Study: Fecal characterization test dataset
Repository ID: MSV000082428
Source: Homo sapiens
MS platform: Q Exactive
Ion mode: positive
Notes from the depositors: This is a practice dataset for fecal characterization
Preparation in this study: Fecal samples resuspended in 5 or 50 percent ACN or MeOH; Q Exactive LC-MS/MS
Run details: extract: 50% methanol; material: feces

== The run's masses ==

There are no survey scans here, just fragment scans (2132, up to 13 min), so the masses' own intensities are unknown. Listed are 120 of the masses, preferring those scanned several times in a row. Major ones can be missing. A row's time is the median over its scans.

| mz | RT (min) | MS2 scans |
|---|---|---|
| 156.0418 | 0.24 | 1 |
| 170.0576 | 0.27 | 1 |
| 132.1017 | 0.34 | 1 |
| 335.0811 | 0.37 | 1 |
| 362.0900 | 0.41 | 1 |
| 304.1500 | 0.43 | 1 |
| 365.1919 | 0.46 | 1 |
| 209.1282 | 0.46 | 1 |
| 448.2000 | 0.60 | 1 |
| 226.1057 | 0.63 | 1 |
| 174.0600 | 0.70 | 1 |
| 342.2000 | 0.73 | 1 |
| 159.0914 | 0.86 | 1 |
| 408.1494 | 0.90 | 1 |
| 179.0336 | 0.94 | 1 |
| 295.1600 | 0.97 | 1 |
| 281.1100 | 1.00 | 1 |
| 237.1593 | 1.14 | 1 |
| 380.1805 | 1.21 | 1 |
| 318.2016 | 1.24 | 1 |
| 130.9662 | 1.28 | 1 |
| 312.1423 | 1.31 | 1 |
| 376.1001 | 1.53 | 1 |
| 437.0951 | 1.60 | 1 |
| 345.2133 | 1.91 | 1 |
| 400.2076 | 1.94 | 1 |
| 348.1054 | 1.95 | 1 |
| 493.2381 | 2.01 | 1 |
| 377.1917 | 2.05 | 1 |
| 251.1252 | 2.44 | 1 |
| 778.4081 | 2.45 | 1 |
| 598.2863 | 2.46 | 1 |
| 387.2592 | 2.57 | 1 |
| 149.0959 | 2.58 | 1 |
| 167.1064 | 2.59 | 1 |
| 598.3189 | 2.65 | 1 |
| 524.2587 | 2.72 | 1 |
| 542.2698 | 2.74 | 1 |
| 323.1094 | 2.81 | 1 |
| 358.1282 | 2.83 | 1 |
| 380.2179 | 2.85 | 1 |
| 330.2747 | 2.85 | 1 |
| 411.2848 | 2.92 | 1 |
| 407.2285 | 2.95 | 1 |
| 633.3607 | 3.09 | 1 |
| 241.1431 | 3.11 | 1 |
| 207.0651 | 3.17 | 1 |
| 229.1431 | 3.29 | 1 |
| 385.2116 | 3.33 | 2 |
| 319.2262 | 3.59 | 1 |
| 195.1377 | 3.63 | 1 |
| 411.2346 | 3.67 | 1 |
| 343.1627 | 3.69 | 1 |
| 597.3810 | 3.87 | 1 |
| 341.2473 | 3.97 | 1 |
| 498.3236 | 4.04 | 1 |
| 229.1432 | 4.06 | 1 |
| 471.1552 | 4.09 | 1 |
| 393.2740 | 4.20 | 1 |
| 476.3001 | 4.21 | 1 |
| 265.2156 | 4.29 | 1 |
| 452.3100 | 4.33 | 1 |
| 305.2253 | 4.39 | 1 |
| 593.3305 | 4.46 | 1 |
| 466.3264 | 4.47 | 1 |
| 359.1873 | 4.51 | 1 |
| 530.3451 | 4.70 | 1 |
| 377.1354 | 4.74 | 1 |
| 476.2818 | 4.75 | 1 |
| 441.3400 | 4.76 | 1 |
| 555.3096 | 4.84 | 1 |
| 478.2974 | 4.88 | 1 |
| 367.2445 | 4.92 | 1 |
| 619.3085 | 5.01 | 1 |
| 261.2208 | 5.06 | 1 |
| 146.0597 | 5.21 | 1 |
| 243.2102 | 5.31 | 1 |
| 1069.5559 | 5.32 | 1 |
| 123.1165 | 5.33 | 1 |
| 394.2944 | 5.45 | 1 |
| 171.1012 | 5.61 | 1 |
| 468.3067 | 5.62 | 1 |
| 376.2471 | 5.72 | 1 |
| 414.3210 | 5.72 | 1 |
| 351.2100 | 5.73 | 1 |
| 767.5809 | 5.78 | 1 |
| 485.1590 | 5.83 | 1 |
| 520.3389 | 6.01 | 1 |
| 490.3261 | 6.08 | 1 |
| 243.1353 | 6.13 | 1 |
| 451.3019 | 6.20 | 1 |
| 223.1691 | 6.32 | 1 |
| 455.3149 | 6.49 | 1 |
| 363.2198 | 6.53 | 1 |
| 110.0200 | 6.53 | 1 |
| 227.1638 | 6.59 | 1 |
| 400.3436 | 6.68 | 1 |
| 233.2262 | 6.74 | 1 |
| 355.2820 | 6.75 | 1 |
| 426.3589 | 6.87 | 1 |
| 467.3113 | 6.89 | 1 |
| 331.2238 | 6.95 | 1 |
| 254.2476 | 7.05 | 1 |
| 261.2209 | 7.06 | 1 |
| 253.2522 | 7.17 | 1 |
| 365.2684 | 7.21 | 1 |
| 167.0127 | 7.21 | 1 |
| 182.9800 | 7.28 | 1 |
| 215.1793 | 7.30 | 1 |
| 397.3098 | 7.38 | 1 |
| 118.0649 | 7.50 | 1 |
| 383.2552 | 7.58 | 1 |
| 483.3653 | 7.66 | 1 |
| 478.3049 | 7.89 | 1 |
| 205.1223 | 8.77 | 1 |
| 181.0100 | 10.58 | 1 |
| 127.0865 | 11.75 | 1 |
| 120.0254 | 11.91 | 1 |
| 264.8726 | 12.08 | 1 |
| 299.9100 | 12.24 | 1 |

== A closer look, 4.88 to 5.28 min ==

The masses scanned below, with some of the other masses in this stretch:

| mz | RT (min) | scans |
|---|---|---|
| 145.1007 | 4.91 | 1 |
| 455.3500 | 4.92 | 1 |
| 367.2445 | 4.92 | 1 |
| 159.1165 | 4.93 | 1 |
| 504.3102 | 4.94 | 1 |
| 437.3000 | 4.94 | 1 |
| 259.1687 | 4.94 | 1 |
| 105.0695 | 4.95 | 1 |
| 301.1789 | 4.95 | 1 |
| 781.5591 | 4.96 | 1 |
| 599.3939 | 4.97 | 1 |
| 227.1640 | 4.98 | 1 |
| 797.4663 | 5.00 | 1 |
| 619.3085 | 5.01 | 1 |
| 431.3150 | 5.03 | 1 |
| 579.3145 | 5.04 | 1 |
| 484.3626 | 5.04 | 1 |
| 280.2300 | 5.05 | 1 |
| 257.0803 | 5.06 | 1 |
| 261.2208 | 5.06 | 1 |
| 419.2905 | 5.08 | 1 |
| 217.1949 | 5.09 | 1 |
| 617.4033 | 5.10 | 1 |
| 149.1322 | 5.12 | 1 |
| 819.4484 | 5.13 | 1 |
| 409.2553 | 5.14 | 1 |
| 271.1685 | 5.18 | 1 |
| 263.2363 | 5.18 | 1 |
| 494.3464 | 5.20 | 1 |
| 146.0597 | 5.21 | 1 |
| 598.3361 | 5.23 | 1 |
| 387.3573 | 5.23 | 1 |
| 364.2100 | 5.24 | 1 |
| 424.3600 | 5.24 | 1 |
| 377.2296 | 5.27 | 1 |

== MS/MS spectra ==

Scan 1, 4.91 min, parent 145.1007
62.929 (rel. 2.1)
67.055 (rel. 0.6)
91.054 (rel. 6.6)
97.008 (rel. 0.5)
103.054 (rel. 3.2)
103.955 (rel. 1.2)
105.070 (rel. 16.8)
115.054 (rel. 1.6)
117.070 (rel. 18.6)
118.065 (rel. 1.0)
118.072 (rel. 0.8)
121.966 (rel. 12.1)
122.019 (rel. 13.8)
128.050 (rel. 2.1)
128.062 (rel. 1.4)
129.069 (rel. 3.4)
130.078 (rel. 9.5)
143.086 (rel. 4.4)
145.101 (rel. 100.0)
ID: The ion is C11H13+.
Candidates for C11H14O [M+H-H2O]+, with the chance of each:
  4-methyl-1,2,3,4-tetrahydronaphthalen-1-ol, CC1CCC(O)c2ccccc21: 0.04
  1-methyl-3,4-dihydro-2H-naphthalen-1-ol, CC1(O)CCCc2ccccc21: 0.04
  2,2-dimethyl-1,3-dihydroinden-1-ol, CC1(C)Cc2ccccc2C1O: 0.03
  not listed: 0.89
Assigned peaks:
  91.054: C7H7+ (C4H6 lost)
  103.054: C8H7+ (C3H6 lost)
  105.070: C8H9+ (C3H4 lost)
  115.054: C9H7+ (C2H6 lost)
  117.070: C9H9+ (C2H4 lost)
  129.069: C10H9+ (CH4 lost)
  130.078: C10H10+•
  145.101: C11H13+ precursor

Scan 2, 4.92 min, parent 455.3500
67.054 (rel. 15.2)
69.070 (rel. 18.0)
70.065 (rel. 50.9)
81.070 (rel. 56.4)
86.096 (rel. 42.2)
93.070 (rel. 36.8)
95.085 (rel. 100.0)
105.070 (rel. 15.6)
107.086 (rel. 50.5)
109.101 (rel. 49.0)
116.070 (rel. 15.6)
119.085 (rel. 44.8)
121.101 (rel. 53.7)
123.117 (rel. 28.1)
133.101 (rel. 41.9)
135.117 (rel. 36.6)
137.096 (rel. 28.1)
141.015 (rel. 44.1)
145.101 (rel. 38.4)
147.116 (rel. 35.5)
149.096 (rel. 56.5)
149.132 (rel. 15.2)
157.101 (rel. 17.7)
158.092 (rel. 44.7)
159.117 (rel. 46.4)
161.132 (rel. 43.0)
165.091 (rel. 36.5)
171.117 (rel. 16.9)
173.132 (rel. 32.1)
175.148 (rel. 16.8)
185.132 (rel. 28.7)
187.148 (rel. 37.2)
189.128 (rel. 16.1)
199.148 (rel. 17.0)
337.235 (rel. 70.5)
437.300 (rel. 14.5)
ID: Small ions: 173.132 C13H17+, 171.117 C13H15+, 161.132 C12H17+, 159.117 C12H15+, 158.092 C6H12N3O2+, 157.101 C12H13+, 149.132 C11H17+, 149.096 C10H13O+, 147.116 C11H15+, 145.101 C11H13+, 137.096 C9H13O+, 135.117 C10H15+, 133.101 C10H13+, 123.117 C9H15+, 121.101 C9H13+, 119.085 C9H11+, 116.070 C5H10NO2+, 109.101 C8H13+, 107.086 C8H11+, 105.070 C8H9+, 95.085 C7H11+, 93.070 C7H9+, 86.096 C5H12N+, 81.070 C6H9+, 70.065 C4H8N+, 69.070 C5H9+, 67.054 C5H7+. Often a marker: 86.096 (leucine or isoleucine immonium), 70.065 (proline immonium); isomers are possible. Formula: undetermined. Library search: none.

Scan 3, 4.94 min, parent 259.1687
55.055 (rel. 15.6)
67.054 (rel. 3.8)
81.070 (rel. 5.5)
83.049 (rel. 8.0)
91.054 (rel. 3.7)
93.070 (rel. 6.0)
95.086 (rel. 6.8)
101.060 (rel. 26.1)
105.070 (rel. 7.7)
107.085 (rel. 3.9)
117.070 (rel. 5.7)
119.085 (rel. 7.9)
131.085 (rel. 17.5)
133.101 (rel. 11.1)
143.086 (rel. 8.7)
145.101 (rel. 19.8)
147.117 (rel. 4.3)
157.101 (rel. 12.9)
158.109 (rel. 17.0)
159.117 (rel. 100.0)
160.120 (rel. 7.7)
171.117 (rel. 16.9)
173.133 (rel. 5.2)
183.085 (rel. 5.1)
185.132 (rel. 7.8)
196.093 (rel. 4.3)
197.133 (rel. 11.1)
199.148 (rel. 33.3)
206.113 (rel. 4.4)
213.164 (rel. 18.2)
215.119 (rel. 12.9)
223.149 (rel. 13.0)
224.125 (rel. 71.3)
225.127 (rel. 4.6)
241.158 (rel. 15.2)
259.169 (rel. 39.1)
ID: The ion is C17H23O2+.
Assigned peaks:
  55.055: C4H7+
  81.070: C6H9+
  83.049: C5H7O+
  93.070: C7H9+
  95.086: C7H11+
  101.060: C5H9O2+
  105.070: C8H9+
  117.070: C9H9+
  119.085: C9H11+
  131.085: C10H11+
  133.101: C10H13+
  143.086: C11H11+
  145.101: C11H13+
  147.117: C11H15+
  157.101: C12H13+
  158.109: C12H14+•
  159.117: C12H15+
  171.117: C13H15+ (C4H8O2 lost)
  173.133: C13H17+ (C4H6O2 lost)
  185.132: C14H17+ (C3H6O2 lost)
  197.133: C15H17+ (C2H6O2 lost)
  199.148: C15H19+ (C2H4O2 lost)
  213.164: C16H21+ (CH2O2 lost)
  223.149: C17H19+ (2 H2O lost)
  241.158: C17H21O+ (H2O lost)
  259.169: C17H23O2+ precursor

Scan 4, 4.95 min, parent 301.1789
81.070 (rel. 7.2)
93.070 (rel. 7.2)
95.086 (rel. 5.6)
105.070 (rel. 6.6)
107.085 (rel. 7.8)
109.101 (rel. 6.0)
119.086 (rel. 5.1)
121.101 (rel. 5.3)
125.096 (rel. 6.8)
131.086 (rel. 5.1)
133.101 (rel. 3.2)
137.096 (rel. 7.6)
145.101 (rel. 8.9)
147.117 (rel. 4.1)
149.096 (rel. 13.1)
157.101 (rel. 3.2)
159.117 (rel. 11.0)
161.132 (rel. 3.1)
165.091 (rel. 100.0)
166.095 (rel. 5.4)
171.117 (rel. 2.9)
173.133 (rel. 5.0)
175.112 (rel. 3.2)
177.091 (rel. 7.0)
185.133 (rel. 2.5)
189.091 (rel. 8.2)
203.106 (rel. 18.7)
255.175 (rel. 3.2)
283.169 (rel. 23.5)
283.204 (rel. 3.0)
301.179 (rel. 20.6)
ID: The ion is C19H25O3+.
Assigned peaks:
  81.070: C6H9+
  93.070: C7H9+
  95.086: C7H11+
  105.070: C8H9+
  107.085: C8H11+
  109.101: C8H13+
  119.086: C9H11+
  121.101: C9H13+
  125.096: C8H13O+
  131.086: C10H11+
  137.096: C9H13O+
  145.101: C11H13+
  147.117: C11H15+
  149.096: C10H13O+
  159.117: C12H15+
  165.091: C10H13O2+
  173.133: C13H17+
  177.091: C11H13O2+
  189.091: C12H13O2+
  203.106: C13H15O2+ (C6H10O lost)
  283.169: C19H23O2+ (H2O lost)
  301.179: C19H25O3+ precursor

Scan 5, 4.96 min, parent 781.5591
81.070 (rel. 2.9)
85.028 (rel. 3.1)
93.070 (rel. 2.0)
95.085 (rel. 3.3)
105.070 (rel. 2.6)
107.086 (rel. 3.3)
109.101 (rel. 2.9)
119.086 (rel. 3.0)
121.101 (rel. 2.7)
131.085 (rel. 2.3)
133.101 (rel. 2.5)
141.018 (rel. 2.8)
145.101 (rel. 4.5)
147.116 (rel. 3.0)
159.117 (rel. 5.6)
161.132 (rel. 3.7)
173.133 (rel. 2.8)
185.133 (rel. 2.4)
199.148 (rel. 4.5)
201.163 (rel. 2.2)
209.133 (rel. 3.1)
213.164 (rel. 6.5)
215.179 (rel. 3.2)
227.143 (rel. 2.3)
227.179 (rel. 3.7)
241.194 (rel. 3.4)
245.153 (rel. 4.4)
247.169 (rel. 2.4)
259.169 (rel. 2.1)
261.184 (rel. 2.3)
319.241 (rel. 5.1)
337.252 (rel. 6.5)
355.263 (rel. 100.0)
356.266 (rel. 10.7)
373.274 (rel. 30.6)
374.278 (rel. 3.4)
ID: The ion is C48H77O8+. Class: Steroids and steroid derivatives.
Assigned peaks:
  145.101: C11H13+
  159.117: C12H15+
  199.148: C15H19+
  213.164: C16H21+
  245.153: C16H21O2+
  319.241: C24H31+
  337.252: C24H33O+
  355.263: C24H35O2+
  373.274: C24H37O3+

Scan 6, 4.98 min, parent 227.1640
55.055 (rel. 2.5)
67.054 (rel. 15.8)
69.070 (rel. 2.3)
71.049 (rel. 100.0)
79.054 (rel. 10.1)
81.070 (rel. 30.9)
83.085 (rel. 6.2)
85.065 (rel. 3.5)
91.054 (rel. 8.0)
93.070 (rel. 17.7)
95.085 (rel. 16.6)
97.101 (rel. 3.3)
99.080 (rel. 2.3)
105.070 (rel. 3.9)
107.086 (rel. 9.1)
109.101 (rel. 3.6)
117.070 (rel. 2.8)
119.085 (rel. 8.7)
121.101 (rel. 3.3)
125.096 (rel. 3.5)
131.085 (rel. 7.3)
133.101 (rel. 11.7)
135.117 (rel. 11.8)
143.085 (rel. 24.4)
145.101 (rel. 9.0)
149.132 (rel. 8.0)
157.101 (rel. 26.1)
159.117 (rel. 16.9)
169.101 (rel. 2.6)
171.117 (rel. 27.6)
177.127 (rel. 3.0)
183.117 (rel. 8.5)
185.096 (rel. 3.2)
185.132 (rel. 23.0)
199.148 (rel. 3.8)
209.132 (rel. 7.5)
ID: The ion is C13H23O3+.
Assigned peaks:
  67.054: C5H7+
  71.049: C4H7O+
  79.054: C6H7+
  81.070: C6H9+
  83.085: C6H11+
  91.054: C7H7+
  93.070: C7H9+
  95.085: C7H11+
  107.086: C8H11+
  119.085: C9H11+
  131.085: C10H11+
  133.101: C10H13+
  135.117: C10H15+ (C3H8O3 lost)
  143.085: C11H11+
  145.101: C11H13+
  149.132: C11H17+ (C2H6O3 lost)
  157.101: C12H13+
  159.117: C12H15+

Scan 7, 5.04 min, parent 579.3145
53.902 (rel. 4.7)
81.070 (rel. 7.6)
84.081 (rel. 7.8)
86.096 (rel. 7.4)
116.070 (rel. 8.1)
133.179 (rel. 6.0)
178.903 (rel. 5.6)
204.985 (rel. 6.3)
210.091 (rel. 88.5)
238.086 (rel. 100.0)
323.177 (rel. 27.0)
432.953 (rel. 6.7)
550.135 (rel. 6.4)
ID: Small ions: 116.070 C5H10NO2+, 86.096 C5H12N+, 84.081 C5H10N+, 81.070 C6H9+. Formula: undetermined. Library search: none.

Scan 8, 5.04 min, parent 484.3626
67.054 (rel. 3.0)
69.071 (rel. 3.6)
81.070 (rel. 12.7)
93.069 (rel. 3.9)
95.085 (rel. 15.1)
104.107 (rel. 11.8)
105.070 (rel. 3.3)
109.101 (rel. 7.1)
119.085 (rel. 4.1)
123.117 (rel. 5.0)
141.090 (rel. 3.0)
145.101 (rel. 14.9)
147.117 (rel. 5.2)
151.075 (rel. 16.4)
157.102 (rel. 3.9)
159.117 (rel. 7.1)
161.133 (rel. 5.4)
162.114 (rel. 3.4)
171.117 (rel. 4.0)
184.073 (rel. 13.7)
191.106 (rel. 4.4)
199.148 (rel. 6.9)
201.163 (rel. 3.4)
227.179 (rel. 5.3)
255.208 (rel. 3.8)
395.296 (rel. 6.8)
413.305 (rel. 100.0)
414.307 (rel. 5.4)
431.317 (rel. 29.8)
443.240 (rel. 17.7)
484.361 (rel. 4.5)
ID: The ion is C27H50NO6+. Class: Steroids and steroid derivatives.
Assigned peaks:
  81.070: C6H9+
  95.085: C7H11+
  109.101: C8H13+
  119.085: C9H11+
  123.117: C9H15+
  145.101: C11H13+
  147.117: C11H15+
  151.075: C9H11O2+
  159.117: C12H15+
  161.133: C12H17+
  171.117: C13H15+
  191.106: C12H15O2+
  199.148: C15H19+
  227.179: C17H23+
  395.296: C27H39O2+
  413.305: C27H41O3+
  431.317: C27H43O4+ (2 H2O + NH3 lost)
  484.361: C27H50NO6+ precursor

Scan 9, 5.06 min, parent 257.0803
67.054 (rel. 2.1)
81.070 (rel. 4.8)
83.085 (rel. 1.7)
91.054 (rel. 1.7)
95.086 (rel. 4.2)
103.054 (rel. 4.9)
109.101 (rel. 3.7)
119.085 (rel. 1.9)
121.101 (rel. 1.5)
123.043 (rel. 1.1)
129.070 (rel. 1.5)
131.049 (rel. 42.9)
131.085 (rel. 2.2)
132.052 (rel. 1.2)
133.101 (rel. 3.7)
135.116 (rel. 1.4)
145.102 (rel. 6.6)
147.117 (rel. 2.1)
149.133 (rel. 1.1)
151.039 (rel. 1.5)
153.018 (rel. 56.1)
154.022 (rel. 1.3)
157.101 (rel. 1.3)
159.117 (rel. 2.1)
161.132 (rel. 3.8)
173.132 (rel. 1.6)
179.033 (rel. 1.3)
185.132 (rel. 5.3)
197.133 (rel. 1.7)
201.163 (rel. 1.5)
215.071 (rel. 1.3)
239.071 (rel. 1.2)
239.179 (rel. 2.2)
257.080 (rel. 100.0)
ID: Ion C15H13O4+, likely [M+H]+ of C15H12O4; structure open.
Candidates for C15H12O4 [M+H]+, with the chance of each:
  Pinocembrin, O=C1CC(c2ccccc2)Oc2cc(O)cc(O)c21: 0.49
  Pinocembrin chalcone, O=C(C=Cc1ccccc1)c1c(O)cc(O)cc1O: 0.08
  not listed: 0.43
Assigned peaks:
  103.054: C8H7+
  131.049: C9H7O+
  153.018: C7H5O4+
  257.080: C15H13O4+ precursor

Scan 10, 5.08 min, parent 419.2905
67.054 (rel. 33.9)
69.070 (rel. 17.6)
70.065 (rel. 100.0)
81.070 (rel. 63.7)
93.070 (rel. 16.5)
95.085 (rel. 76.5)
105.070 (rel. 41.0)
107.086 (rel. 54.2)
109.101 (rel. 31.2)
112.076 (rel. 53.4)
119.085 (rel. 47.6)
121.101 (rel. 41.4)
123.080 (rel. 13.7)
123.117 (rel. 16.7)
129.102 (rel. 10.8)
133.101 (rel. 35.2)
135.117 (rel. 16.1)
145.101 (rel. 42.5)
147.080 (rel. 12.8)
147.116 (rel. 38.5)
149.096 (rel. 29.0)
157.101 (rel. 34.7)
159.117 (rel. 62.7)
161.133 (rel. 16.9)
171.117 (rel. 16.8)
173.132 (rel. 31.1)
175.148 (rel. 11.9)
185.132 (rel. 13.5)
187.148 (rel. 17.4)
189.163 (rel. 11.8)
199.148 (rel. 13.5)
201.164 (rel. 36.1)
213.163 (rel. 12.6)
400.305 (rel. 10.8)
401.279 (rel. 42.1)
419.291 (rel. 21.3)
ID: Formula only (level 4): ion C24H39N2O4+; adduct uncertain.
Assigned peaks:
  67.054: C5H7+
  69.070: C5H9+
  70.065: C4H8N+
  81.070: C6H9+
  93.070: C7H9+
  95.085: C7H11+
  105.070: C8H9+
  107.086: C8H11+
  109.101: C8H13+
  112.076: C6H10NO+
  119.085: C9H11+
  121.101: C9H13+
  123.080: C8H11O+
  123.117: C9H15+
  129.102: C6H13N2O+
  133.101: C10H13+
  135.117: C10H15+
  145.101: C11H13+
  147.080: C10H11O+
  147.116: C11H15+
  149.096: C10H13O+
  157.101: C12H13+
  159.117: C12H15+
  161.133: C12H17+
  171.117: C13H15+
  173.132: C13H17+
  175.148: C13H19+
  185.132: C14H17+
  187.148: C14H19+
  199.148: C15H19+
  201.164: C15H21+
  213.163: C16H21+
  401.279: C24H37N2O3+ (H2O lost)
  419.291: C24H39N2O4+ precursor

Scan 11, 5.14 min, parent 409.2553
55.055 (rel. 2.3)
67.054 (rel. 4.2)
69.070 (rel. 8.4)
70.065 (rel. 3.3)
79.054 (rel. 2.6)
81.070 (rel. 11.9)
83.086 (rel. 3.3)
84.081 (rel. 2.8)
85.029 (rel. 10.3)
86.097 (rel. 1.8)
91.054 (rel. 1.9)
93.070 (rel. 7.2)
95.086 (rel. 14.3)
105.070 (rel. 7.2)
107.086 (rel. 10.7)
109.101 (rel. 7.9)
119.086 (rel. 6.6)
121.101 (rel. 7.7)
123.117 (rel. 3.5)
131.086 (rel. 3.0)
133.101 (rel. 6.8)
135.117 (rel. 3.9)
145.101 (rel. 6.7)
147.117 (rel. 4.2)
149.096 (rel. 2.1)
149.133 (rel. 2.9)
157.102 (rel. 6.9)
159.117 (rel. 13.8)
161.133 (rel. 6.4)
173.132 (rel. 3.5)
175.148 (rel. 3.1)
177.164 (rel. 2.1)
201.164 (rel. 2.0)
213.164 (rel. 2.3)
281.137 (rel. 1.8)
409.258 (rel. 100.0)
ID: Small ions: 173.132 C13H17+, 161.133 C12H17+, 159.117 C12H15+, 157.102 C12H13+, 149.133 C11H17+, 149.096 C10H13O+, 147.117 C11H15+, 145.101 C11H13+, 135.117 C10H15+, 133.101 C10H13+, 131.086 C10H11+, 123.117 C9H15+, 121.101 C9H13+, 119.086 C9H11+, 109.101 C8H13+, 107.086 C8H11+, 105.070 C8H9+, 95.086 C7H11+, 93.070 C7H9+, 91.054 C7H7+, 86.097 C5H12N+, 85.029 C4H5O2+, 84.081 C5H10N+, 83.086 C6H11+, 81.070 C6H9+, 79.054 C6H7+, 70.065 C4H8N+, 69.070 C5H9+, 67.054 C5H7+, 55.055 C4H7+. Often a marker: 84.081 (lysine or pipecolate immonium), 70.065 (proline immonium); isomers are possible. Formula: undetermined. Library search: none.

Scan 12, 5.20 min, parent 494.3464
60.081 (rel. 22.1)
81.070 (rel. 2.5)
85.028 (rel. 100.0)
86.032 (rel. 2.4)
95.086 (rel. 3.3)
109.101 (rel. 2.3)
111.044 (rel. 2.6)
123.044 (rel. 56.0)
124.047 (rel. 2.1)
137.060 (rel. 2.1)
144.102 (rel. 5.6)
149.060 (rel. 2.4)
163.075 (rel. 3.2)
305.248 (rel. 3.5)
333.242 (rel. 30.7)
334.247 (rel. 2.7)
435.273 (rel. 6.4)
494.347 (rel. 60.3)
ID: Fragments are those of a acylcarnitine. Mass fits CAR 21:4;O2, C28H47NO6, as [M+H]+.
Assigned peaks:
  60.081: C3H10N+
  85.028: C4H5O2+
  123.044: C7H7O2+
  144.102: C7H14NO2+
  333.242: C21H33O3+
  435.273: C25H39O6+ (C3H9N lost)
  494.347: C28H48NO6+ precursor

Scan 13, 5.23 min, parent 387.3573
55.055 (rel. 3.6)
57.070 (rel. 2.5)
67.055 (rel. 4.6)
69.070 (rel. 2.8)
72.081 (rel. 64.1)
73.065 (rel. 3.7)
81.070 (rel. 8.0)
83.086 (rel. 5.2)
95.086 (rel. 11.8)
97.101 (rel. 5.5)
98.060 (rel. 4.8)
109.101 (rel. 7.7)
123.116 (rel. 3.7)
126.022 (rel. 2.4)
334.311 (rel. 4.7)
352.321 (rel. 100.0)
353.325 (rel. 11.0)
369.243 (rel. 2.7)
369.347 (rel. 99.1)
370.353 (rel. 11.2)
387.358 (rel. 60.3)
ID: Ion C22H47N2O3+, likely [M+H]+ of C22H46N2O3; structure open.
Candidates for C22H46N2O3 [M+H]+, with the chance of each:
  CCCCCCCCC(O)C(O)CCCCCCCC(=O)NCCCCN (in silico): 0.11
  not listed: 0.89
Assigned peaks:
  67.055: C5H7+
  72.081: C4H10N+
  81.070: C6H9+
  83.086: C6H11+
  95.086: C7H11+
  97.101: C7H13+
  98.060: C5H8NO+
  109.101: C8H13+
  334.311: C22H40NO+ (2 H2O + NH3 lost)
  352.321: C22H42NO2+ (H2O + NH3 lost)
  369.347: C22H45N2O2+ (H2O lost)
  387.358: C22H47N2O3+ precursor

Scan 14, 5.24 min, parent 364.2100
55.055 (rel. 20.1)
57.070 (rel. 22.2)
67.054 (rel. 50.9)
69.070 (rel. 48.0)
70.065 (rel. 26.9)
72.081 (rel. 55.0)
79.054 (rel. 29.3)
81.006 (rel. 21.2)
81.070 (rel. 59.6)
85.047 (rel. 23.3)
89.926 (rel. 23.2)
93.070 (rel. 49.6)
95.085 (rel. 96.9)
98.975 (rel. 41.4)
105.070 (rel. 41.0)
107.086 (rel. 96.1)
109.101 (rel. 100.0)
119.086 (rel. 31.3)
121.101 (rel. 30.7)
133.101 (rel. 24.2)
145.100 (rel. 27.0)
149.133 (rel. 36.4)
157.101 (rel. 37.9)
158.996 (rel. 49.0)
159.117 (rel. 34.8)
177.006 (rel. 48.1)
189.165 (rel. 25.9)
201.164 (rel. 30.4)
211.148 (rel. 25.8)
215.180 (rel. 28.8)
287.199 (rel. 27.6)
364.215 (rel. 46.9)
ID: Small ions: 159.117 C12H15+, 157.101 C12H13+, 149.133 C11H17+, 133.101 C10H13+, 121.101 C9H13+, 119.086 C9H11+, 109.101 C8H13+, 107.086 C8H11+, 105.070 C8H9+, 95.085 C7H11+, 93.070 C7H9+, 81.070 C6H9+, 79.054 C6H7+, 72.081 C4H10N+, 70.065 C4H8N+, 69.070 C5H9+, 67.054 C5H7+, 57.070 C4H9+, 55.055 C4H7+. Often a marker: 70.065 (proline immonium); isomers are possible. Candidate ion formulas, none certain: C20H30NO5+ 0.17. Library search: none.

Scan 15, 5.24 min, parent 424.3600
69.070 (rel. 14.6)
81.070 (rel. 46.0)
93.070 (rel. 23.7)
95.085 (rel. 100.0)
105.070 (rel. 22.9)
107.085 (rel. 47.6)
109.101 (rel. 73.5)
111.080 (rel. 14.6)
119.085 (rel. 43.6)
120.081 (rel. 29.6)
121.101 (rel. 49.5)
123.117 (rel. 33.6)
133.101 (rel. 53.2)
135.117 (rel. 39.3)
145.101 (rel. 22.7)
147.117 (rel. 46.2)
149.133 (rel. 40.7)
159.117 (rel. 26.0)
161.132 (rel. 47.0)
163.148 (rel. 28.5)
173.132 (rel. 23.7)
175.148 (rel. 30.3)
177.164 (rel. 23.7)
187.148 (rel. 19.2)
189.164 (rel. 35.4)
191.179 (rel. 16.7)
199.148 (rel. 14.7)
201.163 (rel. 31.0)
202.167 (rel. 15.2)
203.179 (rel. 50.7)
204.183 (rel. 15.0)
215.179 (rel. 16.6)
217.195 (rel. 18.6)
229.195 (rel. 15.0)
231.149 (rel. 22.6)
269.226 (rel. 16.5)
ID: Ion C26H50NOS+; neutral C26H49NOS, RDBE 3; structure open.
Assigned peaks:
  69.070: C5H9+
  81.070: C6H9+
  93.070: C7H9+
  95.085: C7H11+
  105.070: C8H9+
  107.085: C8H11+
  109.101: C8H13+
  111.080: C7H11O+
  119.085: C9H11+
  120.081: C8H10N+
  121.101: C9H13+
  123.117: C9H15+
  133.101: C10H13+
  135.117: C10H15+
  145.101: C11H13+
  147.117: C11H15+
  149.133: C11H17+
  159.117: C12H15+
  161.132: C12H17+
  163.148: C12H19+
  173.132: C13H17+
  175.148: C13H19+
  177.164: C13H21+
  187.148: C14H19+
  189.164: C14H21+
  191.179: C14H23+
  199.148: C15H19+
  201.163: C15H21+
  203.179: C15H23+
  215.179: C16H23+
  217.195: C16H25+
  229.195: C17H25+

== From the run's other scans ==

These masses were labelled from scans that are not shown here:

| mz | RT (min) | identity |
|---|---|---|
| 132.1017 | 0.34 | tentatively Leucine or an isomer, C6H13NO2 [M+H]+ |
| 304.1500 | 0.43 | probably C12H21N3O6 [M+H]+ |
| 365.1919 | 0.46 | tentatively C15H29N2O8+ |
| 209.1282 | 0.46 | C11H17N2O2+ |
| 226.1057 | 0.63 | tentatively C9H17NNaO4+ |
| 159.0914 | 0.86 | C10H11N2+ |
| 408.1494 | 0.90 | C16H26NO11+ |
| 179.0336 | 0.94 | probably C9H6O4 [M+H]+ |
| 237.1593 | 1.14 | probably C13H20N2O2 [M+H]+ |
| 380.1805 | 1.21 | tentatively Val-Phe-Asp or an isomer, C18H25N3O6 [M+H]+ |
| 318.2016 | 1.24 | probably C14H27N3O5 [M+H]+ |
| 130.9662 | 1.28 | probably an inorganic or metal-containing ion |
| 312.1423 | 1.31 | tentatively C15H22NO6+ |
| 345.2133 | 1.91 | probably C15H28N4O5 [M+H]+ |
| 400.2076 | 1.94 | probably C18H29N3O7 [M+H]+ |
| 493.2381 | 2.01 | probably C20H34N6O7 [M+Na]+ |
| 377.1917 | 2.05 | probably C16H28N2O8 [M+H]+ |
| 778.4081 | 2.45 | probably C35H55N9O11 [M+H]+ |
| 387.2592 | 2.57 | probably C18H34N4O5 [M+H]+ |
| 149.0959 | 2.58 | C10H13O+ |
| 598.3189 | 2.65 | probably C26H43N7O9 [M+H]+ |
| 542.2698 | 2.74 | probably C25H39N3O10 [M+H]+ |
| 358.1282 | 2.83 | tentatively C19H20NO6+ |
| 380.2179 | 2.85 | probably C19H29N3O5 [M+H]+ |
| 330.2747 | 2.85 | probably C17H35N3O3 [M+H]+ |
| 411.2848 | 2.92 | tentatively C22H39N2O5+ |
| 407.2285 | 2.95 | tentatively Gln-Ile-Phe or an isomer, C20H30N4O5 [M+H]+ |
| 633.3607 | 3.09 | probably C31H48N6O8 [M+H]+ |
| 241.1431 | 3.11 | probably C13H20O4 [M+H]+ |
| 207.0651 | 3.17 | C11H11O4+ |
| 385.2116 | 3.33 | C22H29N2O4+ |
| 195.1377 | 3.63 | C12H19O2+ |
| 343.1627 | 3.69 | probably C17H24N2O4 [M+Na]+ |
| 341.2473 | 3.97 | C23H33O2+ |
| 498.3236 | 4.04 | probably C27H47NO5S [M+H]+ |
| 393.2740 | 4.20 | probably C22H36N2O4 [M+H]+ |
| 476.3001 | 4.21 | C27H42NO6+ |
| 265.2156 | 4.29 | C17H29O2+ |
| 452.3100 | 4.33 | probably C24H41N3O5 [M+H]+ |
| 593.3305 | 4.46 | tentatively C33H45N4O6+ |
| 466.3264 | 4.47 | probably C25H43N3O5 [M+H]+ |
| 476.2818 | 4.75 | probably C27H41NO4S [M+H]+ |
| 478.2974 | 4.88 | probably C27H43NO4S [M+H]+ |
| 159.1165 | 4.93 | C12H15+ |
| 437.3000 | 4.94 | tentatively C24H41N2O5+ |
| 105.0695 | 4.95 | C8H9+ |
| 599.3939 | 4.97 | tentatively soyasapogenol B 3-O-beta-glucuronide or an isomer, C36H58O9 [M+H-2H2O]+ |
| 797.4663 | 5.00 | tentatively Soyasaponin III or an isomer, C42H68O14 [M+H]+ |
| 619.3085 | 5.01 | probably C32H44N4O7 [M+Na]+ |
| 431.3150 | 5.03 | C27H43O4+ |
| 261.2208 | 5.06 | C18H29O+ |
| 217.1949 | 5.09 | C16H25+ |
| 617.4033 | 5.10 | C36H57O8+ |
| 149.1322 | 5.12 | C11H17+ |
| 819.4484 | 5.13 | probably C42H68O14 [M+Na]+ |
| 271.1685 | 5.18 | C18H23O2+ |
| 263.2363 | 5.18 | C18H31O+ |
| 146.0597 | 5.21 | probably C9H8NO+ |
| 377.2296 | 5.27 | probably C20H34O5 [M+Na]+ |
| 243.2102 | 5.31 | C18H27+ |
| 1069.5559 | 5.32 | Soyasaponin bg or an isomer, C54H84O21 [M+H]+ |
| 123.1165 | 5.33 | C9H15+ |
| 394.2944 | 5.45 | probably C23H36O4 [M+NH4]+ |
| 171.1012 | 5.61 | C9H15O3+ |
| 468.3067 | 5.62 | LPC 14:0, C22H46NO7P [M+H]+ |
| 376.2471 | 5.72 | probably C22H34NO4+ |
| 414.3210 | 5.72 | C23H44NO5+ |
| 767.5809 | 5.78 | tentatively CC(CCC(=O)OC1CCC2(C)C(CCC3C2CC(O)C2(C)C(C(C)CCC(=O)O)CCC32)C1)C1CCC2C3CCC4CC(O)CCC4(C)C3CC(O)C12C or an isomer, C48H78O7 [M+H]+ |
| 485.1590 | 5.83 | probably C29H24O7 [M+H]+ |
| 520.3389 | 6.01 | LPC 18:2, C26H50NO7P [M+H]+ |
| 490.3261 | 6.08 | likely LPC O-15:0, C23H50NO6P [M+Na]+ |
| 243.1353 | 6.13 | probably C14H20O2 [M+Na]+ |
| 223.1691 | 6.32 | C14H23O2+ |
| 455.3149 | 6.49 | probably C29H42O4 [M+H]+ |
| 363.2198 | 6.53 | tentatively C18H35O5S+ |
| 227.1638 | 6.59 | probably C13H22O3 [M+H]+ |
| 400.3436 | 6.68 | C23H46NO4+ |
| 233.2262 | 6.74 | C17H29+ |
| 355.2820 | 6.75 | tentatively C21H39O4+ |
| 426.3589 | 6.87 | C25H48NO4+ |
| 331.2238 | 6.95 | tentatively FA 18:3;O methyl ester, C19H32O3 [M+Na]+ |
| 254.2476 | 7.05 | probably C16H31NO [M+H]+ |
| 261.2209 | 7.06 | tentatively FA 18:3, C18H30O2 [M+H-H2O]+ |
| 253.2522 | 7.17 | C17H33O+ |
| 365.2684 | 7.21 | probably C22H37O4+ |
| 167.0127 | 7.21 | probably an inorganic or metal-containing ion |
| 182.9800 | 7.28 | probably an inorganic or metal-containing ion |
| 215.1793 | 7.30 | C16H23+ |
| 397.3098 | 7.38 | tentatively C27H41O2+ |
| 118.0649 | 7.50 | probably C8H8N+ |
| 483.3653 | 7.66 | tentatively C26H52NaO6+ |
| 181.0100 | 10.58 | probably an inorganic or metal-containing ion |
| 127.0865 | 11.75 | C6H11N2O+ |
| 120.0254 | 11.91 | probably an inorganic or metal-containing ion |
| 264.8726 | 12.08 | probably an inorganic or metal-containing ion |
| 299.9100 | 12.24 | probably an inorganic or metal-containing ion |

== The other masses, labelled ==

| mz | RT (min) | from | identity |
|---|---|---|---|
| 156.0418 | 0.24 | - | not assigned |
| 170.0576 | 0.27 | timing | probably [M+K]+ of the molecule that gives 132.1017 (tentatively Leucine or an isomer) |
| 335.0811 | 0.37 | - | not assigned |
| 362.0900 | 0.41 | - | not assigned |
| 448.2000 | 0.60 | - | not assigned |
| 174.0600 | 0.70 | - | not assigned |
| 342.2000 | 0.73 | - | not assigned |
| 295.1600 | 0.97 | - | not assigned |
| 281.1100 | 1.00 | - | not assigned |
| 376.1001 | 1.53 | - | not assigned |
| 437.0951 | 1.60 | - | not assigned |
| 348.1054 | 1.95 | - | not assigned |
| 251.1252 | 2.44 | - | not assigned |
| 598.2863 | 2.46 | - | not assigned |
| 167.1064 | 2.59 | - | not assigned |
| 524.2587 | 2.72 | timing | probably [M+H-H2O]+ of the molecule that gives 542.2698 (C25H39N3O10) |
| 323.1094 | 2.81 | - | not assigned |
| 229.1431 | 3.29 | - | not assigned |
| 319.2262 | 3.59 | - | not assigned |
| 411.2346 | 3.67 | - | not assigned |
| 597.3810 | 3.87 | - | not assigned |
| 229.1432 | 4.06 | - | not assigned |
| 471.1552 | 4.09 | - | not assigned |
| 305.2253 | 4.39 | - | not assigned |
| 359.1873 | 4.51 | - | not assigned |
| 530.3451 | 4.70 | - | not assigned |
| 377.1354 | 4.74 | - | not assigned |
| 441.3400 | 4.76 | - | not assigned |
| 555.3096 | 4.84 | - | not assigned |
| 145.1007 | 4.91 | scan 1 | C11H13+ |
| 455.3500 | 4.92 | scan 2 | not assigned |
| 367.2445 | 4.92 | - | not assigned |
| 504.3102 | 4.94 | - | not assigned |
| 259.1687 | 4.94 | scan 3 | C17H23O2+ |
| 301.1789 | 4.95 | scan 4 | C19H25O3+ |
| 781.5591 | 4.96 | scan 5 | C48H77O8+ |
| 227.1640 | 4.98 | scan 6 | C13H23O3+ |
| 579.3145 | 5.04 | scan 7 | not assigned |
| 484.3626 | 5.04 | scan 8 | C27H50NO6+ |
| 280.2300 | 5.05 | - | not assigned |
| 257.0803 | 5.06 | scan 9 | probably C15H12O4 [M+H]+ |
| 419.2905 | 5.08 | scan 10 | C24H39N2O4+ |
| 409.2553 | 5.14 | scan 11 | not assigned |
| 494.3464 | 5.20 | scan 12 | CAR 21:4;O2, C28H47NO6 [M+H]+ |
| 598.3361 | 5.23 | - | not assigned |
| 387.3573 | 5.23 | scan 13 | probably C22H46N2O3 [M+H]+ |
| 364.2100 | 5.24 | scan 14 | not assigned |
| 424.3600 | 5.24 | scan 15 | C26H50NOS+ |
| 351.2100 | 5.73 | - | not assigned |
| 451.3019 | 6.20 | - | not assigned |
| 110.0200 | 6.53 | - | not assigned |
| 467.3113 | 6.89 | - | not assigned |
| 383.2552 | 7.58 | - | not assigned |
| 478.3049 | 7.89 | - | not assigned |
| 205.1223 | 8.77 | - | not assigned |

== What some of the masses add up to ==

- At 0.34 min, 2 masses probably come from one molecule, tentatively Leucine or an isomer (C6H13NO2): 132.1017 [M+H]+ and 170.0576 [M+K]+.
- At 2.74 min, 2 masses probably come from one molecule, C25H39N3O10: 542.2698 [M+H]+ and 524.2587 [M+H-H2O]+.